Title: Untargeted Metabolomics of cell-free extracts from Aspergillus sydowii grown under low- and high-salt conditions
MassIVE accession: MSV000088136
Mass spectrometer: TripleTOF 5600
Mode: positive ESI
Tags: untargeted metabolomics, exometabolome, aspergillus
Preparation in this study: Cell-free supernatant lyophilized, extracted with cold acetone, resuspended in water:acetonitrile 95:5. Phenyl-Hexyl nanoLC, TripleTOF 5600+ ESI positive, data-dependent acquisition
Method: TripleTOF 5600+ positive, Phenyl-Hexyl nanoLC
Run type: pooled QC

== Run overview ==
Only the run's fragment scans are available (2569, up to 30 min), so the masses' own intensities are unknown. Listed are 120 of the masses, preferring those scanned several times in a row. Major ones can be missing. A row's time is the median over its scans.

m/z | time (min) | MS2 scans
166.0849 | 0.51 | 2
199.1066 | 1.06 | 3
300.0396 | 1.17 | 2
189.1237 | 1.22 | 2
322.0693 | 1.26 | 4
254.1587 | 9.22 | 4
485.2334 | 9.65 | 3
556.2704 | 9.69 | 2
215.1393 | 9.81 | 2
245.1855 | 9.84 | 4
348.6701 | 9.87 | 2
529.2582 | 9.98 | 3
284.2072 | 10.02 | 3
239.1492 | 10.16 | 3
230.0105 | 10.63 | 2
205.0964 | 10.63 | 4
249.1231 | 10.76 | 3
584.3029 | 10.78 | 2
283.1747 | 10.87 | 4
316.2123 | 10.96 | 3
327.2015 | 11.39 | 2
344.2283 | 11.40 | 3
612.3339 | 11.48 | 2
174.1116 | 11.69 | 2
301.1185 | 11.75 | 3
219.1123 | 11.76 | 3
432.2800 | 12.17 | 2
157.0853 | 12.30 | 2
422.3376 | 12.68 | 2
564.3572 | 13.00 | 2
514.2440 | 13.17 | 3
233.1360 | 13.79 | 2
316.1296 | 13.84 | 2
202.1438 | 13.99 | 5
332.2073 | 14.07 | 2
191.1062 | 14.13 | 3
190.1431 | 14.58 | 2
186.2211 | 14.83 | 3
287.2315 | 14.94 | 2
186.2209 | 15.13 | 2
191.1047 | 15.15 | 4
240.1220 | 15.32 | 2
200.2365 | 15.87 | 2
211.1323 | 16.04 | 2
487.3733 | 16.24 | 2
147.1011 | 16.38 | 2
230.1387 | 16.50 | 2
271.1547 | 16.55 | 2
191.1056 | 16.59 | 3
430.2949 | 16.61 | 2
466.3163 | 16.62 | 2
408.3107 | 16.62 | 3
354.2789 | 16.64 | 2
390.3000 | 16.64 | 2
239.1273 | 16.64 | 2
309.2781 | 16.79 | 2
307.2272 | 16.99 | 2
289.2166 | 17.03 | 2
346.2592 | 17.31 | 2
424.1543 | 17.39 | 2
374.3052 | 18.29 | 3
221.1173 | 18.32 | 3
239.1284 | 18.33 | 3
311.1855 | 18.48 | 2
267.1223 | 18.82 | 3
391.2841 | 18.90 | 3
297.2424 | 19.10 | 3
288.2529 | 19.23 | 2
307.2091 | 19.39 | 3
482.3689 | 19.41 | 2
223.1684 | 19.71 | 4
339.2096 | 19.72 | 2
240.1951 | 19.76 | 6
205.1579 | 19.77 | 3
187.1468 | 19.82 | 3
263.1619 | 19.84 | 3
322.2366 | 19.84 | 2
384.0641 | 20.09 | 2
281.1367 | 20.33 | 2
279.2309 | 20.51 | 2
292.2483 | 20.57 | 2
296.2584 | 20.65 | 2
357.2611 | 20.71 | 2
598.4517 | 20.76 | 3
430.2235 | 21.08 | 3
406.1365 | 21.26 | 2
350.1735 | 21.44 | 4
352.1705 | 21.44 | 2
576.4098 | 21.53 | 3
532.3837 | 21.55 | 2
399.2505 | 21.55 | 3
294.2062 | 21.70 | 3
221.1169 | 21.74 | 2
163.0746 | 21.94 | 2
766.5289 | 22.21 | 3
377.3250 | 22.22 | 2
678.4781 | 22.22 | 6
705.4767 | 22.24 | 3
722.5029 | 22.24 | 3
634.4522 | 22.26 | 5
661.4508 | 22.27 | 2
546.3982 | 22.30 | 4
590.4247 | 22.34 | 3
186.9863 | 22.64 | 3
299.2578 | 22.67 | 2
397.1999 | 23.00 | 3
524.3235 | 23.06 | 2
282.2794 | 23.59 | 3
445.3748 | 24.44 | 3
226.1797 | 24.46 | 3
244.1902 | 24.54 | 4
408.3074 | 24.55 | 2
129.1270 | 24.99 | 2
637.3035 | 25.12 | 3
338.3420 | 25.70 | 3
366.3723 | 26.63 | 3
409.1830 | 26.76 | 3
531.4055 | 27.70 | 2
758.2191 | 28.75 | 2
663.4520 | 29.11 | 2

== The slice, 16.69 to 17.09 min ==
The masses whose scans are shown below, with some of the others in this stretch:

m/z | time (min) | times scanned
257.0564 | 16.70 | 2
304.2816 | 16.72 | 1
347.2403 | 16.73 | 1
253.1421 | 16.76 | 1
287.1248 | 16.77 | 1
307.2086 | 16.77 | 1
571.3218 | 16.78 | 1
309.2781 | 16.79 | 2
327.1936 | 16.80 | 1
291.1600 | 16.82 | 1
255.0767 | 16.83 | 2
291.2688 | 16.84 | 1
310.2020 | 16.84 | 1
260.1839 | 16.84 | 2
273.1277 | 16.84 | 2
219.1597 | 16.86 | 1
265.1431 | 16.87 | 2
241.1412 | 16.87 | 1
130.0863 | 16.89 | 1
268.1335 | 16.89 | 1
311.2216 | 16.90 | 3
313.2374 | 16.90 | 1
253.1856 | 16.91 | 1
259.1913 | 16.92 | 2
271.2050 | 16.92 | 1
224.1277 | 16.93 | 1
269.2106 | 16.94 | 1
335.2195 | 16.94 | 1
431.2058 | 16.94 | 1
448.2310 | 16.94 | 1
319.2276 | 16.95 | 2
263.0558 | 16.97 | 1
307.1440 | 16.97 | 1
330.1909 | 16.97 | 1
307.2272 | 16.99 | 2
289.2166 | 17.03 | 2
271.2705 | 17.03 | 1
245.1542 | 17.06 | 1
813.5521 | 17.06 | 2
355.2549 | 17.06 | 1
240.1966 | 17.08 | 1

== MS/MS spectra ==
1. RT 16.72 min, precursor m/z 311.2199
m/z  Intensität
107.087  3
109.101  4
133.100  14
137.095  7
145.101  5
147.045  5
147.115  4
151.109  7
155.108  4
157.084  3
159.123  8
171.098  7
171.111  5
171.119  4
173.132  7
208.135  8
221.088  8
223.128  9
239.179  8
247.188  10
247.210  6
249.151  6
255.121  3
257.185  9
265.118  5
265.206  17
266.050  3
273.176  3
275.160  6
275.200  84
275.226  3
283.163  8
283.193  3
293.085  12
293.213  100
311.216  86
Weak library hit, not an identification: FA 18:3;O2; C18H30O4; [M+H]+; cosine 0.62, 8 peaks. Tentative formulas, best first: C18H31O4+, score 0.56. Assuming C18H31O4+: assigned ions: 293.213 C18H29O3+, 275.200 C18H27O2+, 239.179 C18H23+, 133.100 C10H13+. Precursor loses 2 H2O to 275.200.

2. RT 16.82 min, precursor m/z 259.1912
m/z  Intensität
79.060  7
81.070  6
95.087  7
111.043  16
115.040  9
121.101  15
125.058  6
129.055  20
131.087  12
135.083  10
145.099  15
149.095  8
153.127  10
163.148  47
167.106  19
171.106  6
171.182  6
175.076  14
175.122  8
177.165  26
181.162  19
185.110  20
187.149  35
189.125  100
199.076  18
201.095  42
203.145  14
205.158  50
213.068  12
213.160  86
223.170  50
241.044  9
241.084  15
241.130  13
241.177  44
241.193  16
Ion formula probably C14H27O4+. A better scan would help confirm this.

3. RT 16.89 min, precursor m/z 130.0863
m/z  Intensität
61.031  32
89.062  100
The ion is C6H12NO2+. A better scan would help confirm this. Some main peaks are unassigned, so the spectrum may be mixed.

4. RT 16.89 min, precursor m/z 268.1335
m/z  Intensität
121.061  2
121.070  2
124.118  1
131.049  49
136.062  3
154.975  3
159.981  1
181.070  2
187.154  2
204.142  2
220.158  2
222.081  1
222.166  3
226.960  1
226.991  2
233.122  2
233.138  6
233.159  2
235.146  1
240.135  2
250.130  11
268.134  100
Ion formula probably C17H18NO2+.

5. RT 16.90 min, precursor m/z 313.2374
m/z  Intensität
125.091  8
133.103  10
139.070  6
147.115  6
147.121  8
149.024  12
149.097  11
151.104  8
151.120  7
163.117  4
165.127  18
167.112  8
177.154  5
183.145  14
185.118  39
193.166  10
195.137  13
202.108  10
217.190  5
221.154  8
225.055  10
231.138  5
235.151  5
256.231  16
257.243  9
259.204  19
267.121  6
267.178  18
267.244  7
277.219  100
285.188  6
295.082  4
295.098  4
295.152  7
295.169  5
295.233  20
Peaks explained: 277.219 C18H29O2+, 259.204 C18H27O+, 195.137 C12H19O2+, 185.118 C10H17O3+, 165.127 C11H17O+, 149.097 C10H13O+. Ion formula probably C18H33O4+.

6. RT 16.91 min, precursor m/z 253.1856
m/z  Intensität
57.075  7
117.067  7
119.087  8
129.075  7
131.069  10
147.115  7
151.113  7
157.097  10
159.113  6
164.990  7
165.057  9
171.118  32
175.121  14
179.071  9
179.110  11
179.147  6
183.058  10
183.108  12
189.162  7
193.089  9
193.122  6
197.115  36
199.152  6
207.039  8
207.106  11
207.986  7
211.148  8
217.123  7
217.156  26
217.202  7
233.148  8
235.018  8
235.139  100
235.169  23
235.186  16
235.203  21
Unassigned.

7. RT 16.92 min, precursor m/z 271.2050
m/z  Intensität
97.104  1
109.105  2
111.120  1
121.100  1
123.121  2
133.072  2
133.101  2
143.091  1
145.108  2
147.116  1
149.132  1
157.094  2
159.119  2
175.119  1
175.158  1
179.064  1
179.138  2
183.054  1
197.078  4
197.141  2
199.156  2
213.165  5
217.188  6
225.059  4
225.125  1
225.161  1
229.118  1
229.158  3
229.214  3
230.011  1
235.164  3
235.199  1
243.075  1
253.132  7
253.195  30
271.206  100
Fragment formulas: 253.195 C19H25+, 229.158 C16H21O+, 213.165 C16H21+, 133.101 C10H13+. Ion formula probably C19H27O+.

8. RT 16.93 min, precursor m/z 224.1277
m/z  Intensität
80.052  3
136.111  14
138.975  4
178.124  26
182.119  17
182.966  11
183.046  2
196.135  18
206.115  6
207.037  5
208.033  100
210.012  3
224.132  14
Peaks explained: 196.135 C11H18NO2+, 182.119 C10H16NO2+, 178.124 C11H16NO+. The ion is C12H18NO3+.

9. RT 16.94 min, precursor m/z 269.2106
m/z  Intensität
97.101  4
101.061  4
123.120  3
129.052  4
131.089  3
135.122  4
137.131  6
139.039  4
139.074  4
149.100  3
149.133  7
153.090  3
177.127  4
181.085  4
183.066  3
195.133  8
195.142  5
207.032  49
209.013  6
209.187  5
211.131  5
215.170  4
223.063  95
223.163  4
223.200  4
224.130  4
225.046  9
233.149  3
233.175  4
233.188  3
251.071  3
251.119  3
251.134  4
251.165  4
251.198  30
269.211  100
Ion formula probably C16H29O3+. A better scan would help confirm this.

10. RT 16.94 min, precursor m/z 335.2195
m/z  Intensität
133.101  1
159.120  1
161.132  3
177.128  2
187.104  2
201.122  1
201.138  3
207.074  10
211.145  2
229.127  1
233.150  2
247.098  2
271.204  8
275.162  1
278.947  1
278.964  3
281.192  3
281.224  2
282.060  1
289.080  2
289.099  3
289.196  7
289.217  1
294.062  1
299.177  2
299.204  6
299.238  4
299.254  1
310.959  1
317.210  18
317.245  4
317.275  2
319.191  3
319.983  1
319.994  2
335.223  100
Ion formula probably C18H32NaO4+. Another ion of the same compound would help confirm this.

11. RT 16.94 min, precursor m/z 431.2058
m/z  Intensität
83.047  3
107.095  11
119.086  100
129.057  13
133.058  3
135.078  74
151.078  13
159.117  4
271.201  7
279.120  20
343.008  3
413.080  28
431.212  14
The ion is C24H31O7+. A better scan would help confirm this.

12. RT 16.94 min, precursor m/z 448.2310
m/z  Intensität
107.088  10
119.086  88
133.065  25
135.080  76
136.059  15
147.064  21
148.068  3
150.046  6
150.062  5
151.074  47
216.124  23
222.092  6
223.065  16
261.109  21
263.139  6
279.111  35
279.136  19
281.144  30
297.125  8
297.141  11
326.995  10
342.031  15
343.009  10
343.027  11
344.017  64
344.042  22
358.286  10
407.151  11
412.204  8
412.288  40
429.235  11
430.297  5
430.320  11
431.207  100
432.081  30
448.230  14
Ion formula probably C24H34NO7+. A better scan would help confirm this.

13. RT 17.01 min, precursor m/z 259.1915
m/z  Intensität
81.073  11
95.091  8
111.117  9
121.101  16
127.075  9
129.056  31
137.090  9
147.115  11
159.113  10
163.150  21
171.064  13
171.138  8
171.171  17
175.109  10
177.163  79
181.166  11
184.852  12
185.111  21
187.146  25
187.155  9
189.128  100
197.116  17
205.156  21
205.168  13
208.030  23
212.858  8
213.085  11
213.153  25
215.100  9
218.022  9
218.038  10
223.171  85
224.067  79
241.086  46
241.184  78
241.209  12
Assigned ions: 223.171 C14H23O2+, 189.128 C13H17O+, 177.163 C13H21+. [M+H]+ of C14H26O4; a weak lead is Tetradecanedioic acid, O=C(O)CCCCCCCCCCCCC(=O)O or something close to it.

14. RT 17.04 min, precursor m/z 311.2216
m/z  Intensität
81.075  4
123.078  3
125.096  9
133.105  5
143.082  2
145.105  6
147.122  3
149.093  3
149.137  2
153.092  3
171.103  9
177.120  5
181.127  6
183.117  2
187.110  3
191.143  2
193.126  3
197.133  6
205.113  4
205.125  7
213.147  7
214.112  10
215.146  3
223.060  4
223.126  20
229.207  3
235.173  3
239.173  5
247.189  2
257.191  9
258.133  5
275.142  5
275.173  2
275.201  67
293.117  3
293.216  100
Assigned ions: 275.201 C18H27O2+, 257.191 C18H25O+. Likely formula C18H30O4 ([M+H]+, ion C18H31O4+). Some main peaks are unassigned, so the spectrum may be mixed.

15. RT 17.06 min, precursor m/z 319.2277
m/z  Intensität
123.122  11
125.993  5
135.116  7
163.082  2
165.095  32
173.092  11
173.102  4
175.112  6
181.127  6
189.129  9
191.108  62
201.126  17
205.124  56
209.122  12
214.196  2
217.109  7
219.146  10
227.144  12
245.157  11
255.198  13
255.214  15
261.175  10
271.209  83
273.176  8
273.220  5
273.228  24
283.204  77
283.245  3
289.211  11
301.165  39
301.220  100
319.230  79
Assigned ions: 301.220 C20H29O2+, 283.204 C20H27O+, 271.209 C19H27O+, 205.124 C13H17O2+, 201.126 C14H17O+, 191.108 C12H15O2+. Likely formula C20H30O3 ([M+H]+, ion C20H31O3+).

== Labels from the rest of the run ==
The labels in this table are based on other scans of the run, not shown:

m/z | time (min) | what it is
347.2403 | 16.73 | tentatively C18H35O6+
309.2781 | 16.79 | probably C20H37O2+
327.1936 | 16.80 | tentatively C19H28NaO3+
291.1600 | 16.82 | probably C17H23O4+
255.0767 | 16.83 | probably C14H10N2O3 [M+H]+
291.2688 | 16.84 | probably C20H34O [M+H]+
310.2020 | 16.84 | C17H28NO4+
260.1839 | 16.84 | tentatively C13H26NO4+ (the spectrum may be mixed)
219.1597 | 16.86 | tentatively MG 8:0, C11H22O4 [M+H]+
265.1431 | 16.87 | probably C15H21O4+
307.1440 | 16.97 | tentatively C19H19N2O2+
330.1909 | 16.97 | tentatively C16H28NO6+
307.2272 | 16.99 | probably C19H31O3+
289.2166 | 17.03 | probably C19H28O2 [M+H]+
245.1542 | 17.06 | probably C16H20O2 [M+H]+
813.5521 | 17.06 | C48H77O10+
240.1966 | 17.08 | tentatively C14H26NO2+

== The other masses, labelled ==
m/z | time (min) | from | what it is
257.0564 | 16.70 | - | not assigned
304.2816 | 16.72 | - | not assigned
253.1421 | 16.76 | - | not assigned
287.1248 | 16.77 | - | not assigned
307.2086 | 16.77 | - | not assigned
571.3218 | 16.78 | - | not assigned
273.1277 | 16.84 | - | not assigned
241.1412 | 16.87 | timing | probably [M+Na]+ of the molecule that gives 219.1597 (tentatively MG 8:0)
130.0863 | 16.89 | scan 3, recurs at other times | probably C6H12NO2+ (the spectrum may be mixed) (perhaps background, or a peak's tail)
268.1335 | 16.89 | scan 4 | tentatively C17H18NO2+
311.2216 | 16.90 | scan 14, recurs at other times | probably C18H30O4 [M+H]+ (the spectrum may be mixed) (perhaps background, or a peak's tail)
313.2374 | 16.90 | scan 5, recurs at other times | tentatively C18H33O4+ (perhaps background, or a peak's tail)
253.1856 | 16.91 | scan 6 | not assigned
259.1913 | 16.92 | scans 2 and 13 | tentatively Tetradecanedioic acid or an isomer, C14H26O4 [M+H]+
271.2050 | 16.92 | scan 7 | tentatively C19H27O+
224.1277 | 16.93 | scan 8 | probably C12H18NO3+
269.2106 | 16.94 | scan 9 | tentatively C16H29O3+
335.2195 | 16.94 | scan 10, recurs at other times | tentatively C18H32NaO4+ (perhaps background, or a peak's tail)
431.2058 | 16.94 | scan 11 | probably C24H31O7+
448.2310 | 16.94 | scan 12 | tentatively C24H34NO7+
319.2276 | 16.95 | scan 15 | probably C20H30O3 [M+H]+
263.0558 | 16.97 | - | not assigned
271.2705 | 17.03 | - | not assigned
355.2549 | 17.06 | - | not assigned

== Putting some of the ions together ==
- At 16.86 min, 2 masses probably come from one molecule, tentatively MG 8:0 (C11H22O4): 219.1597 [M+H]+ and 241.1412 [M+Na]+.